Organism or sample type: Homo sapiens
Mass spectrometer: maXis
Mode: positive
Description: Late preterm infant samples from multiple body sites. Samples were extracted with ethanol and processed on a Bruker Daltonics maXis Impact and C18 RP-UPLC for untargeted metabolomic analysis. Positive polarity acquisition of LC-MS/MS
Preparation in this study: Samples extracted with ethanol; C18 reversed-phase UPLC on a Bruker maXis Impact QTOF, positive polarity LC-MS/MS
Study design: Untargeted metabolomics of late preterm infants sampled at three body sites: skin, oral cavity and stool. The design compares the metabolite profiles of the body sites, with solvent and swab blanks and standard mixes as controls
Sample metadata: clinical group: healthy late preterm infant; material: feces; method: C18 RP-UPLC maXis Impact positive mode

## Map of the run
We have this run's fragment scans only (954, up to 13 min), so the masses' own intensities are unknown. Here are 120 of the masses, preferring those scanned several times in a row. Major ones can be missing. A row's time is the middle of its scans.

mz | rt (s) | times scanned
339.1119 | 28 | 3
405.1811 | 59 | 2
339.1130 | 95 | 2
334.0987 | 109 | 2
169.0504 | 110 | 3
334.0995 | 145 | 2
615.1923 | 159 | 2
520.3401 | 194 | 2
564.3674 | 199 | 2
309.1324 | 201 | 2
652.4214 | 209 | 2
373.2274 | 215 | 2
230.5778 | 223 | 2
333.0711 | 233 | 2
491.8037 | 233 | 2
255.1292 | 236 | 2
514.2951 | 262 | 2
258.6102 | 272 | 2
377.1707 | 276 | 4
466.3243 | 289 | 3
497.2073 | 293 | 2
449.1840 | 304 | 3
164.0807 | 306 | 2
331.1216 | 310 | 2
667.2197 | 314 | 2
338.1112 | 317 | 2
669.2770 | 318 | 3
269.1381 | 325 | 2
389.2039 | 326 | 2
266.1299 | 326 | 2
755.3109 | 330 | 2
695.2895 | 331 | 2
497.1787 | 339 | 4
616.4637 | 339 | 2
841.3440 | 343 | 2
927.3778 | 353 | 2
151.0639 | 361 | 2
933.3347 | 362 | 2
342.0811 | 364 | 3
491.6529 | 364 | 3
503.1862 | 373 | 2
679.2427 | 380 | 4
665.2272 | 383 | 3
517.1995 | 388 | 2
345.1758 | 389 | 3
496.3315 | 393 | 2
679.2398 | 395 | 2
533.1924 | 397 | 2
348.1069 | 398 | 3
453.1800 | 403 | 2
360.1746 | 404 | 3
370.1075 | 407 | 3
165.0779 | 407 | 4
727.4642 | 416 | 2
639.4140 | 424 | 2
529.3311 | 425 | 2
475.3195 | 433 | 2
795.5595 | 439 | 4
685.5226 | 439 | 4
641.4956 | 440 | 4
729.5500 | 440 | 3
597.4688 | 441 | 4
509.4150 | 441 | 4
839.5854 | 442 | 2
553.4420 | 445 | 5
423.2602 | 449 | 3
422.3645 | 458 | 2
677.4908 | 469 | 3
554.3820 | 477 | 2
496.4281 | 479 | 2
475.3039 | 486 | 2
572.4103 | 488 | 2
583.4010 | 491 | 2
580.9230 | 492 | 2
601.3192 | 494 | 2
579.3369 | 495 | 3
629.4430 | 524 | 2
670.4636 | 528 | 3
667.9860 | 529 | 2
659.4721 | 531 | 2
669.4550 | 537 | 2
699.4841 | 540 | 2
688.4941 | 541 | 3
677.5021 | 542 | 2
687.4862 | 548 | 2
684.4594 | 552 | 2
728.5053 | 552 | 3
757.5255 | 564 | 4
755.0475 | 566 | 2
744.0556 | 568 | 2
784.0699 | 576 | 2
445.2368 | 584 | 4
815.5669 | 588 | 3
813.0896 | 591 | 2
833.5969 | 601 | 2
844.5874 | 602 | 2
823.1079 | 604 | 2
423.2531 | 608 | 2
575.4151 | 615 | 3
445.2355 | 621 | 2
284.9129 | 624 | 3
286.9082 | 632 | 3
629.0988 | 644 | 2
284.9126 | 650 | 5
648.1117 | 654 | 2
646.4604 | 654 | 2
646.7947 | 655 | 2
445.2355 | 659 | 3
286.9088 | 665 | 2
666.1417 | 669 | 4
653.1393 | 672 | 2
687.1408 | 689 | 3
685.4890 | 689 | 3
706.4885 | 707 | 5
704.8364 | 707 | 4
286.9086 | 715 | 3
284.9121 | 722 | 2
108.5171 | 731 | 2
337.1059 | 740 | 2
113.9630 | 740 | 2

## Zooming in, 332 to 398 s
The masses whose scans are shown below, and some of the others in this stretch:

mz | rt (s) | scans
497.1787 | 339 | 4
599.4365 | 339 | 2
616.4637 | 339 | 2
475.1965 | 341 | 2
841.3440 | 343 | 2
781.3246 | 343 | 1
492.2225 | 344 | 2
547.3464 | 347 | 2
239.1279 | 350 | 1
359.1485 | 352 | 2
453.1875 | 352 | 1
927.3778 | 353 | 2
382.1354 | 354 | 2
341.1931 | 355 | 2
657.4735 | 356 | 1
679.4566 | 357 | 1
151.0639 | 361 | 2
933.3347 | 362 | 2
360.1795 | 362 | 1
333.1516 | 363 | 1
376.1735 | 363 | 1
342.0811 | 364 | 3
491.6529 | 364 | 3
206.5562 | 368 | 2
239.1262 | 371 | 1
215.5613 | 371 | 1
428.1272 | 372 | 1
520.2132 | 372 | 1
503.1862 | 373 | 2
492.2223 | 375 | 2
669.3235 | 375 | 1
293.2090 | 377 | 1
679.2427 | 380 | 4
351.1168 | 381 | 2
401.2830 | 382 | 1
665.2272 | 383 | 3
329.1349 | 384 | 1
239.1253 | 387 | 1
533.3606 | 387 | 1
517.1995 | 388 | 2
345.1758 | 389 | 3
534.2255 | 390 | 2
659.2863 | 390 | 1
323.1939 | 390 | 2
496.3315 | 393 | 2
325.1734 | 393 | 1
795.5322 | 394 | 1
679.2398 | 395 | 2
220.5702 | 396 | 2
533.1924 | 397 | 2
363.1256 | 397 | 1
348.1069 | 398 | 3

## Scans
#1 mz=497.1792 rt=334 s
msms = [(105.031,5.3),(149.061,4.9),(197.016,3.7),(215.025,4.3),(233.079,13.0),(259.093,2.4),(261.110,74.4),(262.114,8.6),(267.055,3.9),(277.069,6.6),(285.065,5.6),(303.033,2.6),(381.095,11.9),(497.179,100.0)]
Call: Ion C25H30NaO9+, likely [M+Na]+ of C25H30O9; structure open. This scan alone may not settle the call. (p = 0.87).
Peak assignments: 105.031 C5H6NaO+; 149.061 C9H9O2+; 381.095 C19H18NaO7+ (loss of C6H12O2); 497.179 precursor

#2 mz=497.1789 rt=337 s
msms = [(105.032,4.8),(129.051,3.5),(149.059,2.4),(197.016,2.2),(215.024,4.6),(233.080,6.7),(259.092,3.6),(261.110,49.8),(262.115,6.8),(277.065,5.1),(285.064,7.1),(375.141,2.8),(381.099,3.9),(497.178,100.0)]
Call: Ion C25H30NaO9+, likely [M+Na]+ of C25H30O9; structure open. This scan alone may not settle the call. (p = 0.87).
Peak assignments: 129.051 C4H10NaO3+; 259.092 C13H16NaO4+; 285.064 C12H13O8+; 381.099 C19H18NaO7+ (loss of C6H12O2); 497.178 precursor

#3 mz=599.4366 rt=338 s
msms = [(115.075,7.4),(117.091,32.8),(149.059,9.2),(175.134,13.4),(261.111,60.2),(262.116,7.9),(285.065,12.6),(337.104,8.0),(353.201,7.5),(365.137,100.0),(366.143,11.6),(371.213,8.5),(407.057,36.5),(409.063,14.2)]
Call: Ion formula probably C30H63O11+. Some main peaks are unassigned, so the spectrum may be mixed.

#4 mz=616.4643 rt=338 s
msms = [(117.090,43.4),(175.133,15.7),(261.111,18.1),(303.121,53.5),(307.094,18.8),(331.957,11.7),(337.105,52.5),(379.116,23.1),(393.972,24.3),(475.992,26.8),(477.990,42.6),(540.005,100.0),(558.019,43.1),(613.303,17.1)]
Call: Ion formula probably C30H66NO11+. Another ion of the same compound would help confirm this. Some main peaks are unassigned, so the spectrum may be mixed.

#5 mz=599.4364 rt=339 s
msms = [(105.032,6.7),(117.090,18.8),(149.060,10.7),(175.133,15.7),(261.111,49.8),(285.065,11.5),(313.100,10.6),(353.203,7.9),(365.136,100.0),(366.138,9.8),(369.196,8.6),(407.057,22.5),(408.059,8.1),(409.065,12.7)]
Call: Ion formula probably C30H63O11+. Some main peaks are unassigned, so the spectrum may be mixed.

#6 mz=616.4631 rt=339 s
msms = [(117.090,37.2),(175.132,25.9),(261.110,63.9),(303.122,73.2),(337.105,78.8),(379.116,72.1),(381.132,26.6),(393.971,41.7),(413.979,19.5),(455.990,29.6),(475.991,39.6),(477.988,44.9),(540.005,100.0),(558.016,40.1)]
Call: Ion formula probably C30H66NO11+. Another ion of the same compound would help confirm this. Some main peaks are unassigned, so the spectrum may be mixed.

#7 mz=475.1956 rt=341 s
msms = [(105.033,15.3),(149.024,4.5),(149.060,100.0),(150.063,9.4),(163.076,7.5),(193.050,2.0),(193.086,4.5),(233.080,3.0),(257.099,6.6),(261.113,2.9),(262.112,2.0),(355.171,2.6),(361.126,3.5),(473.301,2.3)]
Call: Elutes with scan 1, and the two masses fit one molecule, C25H30O9, as [M+Na]+ there and [M+H]+ here. That would make the ion C25H31O9+.
Peak assignments: 105.033 C7H5O+; 149.024 C8H5O3+; 149.060 C9H9O2+; 163.076 C10H11O2+; 193.086 C11H13O3+; 257.099 C19H13O+

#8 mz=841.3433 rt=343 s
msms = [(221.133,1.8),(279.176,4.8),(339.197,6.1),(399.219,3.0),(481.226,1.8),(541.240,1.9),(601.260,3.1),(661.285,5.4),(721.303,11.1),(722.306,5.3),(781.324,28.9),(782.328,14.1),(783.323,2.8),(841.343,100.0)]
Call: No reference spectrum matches. No confident formula. Losses from the precursor: C2H4O2 to 781.324, C6H12O6 to 661.285.

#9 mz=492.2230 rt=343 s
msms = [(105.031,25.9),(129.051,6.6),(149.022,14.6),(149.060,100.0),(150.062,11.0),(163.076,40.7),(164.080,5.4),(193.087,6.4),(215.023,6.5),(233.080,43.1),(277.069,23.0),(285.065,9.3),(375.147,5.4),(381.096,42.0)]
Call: Ion C25H34NO9+, likely [M+NH4]+ of C25H30O9; structure open. Another ion of the same compound would help confirm this. (p = 0.86).
Peak assignments: 149.022 C8H5O3+; 149.060 C9H9O2+; 163.076 C10H11O2+; 193.087 C11H13O3+; 233.080 C13H13O4+; 277.069 C14H13O6+

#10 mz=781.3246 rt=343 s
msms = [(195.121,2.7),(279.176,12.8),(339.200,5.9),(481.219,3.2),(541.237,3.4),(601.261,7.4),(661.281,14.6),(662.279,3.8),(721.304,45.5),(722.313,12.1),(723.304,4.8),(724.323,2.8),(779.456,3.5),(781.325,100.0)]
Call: Ion C36H54NaO17+, likely [M+Na]+ of C36H54O17; structure open. (p = 0.85).
Peak assignments: 195.121 C8H19O5+; 279.176 C20H23O+; 601.261 C30H42NaO11+ (loss of C6H12O6); 721.304 C34H50NaO15+ (loss of C2H4O2); 781.325 precursor

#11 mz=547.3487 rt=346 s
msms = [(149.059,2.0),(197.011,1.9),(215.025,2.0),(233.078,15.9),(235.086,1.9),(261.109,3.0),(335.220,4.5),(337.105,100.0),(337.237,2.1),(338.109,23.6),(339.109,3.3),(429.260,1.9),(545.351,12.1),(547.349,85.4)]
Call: Ion formula probably C28H51O10+. This scan alone may not settle the call. Some main peaks are unassigned, so the spectrum may be mixed.

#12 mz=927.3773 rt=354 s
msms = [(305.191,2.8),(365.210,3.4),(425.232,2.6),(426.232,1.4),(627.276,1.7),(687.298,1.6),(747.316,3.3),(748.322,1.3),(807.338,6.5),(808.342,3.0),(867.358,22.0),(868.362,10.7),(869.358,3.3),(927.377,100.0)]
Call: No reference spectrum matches. No confident formula. Losses from the precursor: C2H4O2 to 867.358, C6H12O6 to 747.316.

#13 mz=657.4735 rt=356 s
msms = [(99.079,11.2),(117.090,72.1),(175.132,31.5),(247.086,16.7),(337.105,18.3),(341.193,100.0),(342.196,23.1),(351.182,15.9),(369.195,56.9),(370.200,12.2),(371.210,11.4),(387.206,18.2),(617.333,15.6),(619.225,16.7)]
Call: Ion formula probably C33H69O12+. This spectrum alone may not be enough to confirm it.

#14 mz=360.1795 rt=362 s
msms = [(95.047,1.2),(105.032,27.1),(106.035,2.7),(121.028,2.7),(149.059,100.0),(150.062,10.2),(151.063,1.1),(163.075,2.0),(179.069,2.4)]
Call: Ion formula probably C20H26NO5+. (p = 0.53).
Peak assignments: 105.032 C7H5O+; 149.059 C9H9O2+

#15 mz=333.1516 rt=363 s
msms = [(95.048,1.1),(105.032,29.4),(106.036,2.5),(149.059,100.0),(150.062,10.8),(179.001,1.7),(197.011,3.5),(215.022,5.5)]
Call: Likely Diethylene glycol dibenzoate, O=C(OCCOCCOC(=O)c1ccccc1)c1ccccc1 (C18H18O5, [M+NH4]+). The selected precursor is its M+1 isotope peak. (p = 0.78)

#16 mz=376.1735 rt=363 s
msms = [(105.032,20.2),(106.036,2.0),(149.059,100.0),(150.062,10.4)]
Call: Likely Triethylene glycol dibenzoate, O=C(OCCOCCOCCOC(=O)c1ccccc1)c1ccccc1 (C20H22O6, [M+NH4]+). (p = 0.90). Class: Benzene and substituted derivatives. This scan alone may not settle the call.
Peak assignments: 105.032 C7H5O+ benzoyl; 149.059 C9H9O2+
Candidates for C20H22O6 [M+NH4]+, with the chance of each: Triethylene glycol dibenzoate, O=C(OCCOCCOCCOC(=O)c1ccccc1)c1ccccc1 (90%); something else (10%)

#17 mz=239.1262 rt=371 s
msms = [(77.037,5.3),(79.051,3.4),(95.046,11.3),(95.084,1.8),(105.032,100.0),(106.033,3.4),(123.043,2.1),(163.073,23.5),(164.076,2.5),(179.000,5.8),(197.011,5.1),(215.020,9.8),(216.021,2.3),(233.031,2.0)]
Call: Ion C13H19O4+, likely [M+H]+ of C13H18O4; structure open. (p = 0.74). Class: Benzene and substituted derivatives. This scan alone may not settle the call.
Peak assignments: 77.037 C6H5+ (loss of C7H14O4); 105.032 C7H5O+ (loss of C6H14O3)
Candidates for C13H18O4 [M+H]+, with the chance of each: 1-(2-hydroxypropoxy)propan-2-yl benzoate, CC(O)COCC(C)OC(=O)c1ccccc1 (6%); 2-(2-hydroxypropoxy)propyl benzoate, CC(O)COC(C)COC(=O)c1ccccc1 (5%); 3-(3-hydroxypropoxy)propyl benzoate, O=C(OCCCOCCCO)c1ccccc1 (4%); something else (85%)

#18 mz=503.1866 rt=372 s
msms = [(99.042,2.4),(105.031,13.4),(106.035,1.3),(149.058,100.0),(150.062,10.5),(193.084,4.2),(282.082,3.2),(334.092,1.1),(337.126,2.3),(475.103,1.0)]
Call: Ion C26H31O10+, likely [M+H]+ of C26H30O10; structure open. This scan alone may not settle the call. (p = 0.87).
Peak assignments: 149.058 C9H9O2+
Candidates for C26H30O10 [M+H]+, with the chance of each: O=C(CCC(=O)OCCOCCOC(=O)c1ccccc1)OCCOCCOC(=O)c1ccccc1 (in silico) (18%); something else (82%)

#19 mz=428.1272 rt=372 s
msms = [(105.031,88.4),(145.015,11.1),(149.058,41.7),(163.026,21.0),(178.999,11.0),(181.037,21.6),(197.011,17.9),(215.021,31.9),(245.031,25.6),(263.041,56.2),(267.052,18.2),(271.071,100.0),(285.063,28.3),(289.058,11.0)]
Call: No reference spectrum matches. Formula candidates: C21H22N3O5S+ 0.17.

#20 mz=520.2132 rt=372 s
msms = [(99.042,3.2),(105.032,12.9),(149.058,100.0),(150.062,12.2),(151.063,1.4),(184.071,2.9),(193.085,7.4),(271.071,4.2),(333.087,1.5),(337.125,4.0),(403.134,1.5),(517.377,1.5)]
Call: Comes out with scan 18, and the two masses fit one molecule, C26H30O10, as [M+H]+ there and [M+NH4]+ here. That would make the ion C26H34NO10+.

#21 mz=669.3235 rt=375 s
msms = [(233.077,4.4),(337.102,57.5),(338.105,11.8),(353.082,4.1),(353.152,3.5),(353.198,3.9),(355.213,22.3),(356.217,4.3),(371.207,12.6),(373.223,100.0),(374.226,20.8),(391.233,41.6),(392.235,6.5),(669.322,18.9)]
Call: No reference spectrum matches. Formula candidates: C37H50O9P+ 0.12.

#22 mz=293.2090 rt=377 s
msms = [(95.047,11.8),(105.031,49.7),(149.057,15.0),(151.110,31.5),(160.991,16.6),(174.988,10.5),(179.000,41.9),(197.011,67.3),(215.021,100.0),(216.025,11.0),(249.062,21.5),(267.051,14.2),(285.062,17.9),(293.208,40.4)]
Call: Ion formula probably C18H29O3+. This scan alone may not settle the call. Some main peaks are unassigned, so the spectrum may be mixed.

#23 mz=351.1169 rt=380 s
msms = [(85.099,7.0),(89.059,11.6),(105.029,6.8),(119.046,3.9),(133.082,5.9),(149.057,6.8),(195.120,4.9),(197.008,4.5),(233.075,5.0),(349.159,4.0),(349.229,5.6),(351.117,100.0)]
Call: Ion formula C19H20NaO5+; adduct and structure open. Another ion of the same compound would help confirm this.

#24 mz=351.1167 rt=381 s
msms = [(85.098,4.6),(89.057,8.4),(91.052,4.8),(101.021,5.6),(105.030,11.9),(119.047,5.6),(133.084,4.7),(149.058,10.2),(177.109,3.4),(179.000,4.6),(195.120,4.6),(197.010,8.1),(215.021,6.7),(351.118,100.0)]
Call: Ion formula C19H20NaO5+; adduct and structure open. Another ion of the same compound would help confirm this.

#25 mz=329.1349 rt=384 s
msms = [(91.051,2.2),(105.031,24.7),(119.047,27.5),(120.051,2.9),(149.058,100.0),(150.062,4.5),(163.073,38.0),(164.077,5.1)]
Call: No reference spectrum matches. No confident formula.

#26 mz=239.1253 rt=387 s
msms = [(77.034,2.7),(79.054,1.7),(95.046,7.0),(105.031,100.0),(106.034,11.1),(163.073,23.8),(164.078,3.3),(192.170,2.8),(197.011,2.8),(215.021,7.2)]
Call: Ion formula probably C13H19O4+. This scan alone may not settle the call. Some main peaks are unassigned, so the spectrum may be mixed.

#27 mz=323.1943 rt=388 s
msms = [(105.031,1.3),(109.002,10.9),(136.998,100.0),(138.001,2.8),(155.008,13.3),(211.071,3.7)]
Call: Ion formula probably C20H28NaO2+. Another ion of the same compound would help confirm this. Some main peaks are unassigned, so the spectrum may be mixed.

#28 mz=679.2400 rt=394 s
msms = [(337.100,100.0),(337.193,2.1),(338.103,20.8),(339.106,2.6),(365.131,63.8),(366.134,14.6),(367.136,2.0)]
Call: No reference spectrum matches. Formula candidates: C36H39O13+ 0.16; C29H43O18+ 0.09.

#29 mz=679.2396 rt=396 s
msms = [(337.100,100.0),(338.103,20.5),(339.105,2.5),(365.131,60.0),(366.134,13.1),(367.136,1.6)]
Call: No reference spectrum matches. Formula candidates: C36H39O13+ 0.17; C29H43O18+ 0.10.

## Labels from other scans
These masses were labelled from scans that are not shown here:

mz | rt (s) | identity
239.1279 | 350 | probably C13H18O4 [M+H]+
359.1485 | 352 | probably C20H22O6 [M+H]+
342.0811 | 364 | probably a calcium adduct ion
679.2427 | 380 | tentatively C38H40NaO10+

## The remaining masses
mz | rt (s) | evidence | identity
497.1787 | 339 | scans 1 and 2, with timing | probably [M+Na]+ of the molecule that gives 475.1965 (C25H30O9)
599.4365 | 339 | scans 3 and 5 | tentatively C30H63O11+ (the spectrum may be mixed)
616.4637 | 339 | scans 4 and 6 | tentatively C30H66NO11+ (the spectrum may be mixed)
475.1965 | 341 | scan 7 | probably C25H30O9 [M+H]+
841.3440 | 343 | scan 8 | not assigned
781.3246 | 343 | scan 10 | probably C36H54O17 [M+Na]+
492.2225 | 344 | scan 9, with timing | probably [M+NH4]+ of the molecule that gives 475.1965 (C25H30O9)
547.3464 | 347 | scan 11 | tentatively C28H51O10+ (the spectrum may be mixed)
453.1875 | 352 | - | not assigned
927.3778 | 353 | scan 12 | not assigned
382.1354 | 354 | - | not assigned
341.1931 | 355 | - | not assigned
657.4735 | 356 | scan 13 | tentatively C33H69O12+
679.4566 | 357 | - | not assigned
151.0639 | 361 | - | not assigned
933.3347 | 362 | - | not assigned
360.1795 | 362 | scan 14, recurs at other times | tentatively C20H26NO5+ (perhaps background, or a peak's tail)
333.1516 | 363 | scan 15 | perhaps an isotope peak of C18H22NO5+
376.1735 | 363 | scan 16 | likely Triethylene glycol dibenzoate, C20H22O6 [M+NH4]+, usually a lab contaminant
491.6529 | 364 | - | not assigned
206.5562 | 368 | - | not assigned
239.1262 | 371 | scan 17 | probably C13H18O4 [M+H]+
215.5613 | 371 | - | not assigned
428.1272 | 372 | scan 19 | not assigned
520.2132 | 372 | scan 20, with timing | probably [M+NH4]+ of the molecule that gives 503.1862 (C26H30O10)
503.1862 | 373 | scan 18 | probably C26H30O10 [M+H]+
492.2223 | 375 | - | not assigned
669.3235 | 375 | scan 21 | not assigned
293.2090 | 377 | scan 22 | tentatively C18H29O3+ (the spectrum may be mixed)
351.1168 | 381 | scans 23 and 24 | probably C19H20NaO5+
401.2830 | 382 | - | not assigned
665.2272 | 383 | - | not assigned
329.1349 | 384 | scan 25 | not assigned
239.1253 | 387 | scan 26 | tentatively C13H19O4+ (the spectrum may be mixed)
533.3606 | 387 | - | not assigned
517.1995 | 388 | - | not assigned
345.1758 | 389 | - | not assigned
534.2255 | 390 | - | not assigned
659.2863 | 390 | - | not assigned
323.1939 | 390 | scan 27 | tentatively C20H28NaO2+ (the spectrum may be mixed)
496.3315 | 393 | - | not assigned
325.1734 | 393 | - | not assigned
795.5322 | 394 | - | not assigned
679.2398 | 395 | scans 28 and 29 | not assigned
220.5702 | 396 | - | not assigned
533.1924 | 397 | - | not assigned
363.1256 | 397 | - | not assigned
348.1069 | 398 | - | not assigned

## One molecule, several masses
- At 341 s, 3 masses probably come from one molecule, C25H30O9: 475.1965 [M+H]+, 497.1787 [M+Na]+ and 492.2225 [M+NH4]+.
- At 373 s, 2 masses probably come from one molecule, C26H30O10: 503.1862 [M+H]+ and 520.2132 [M+NH4]+.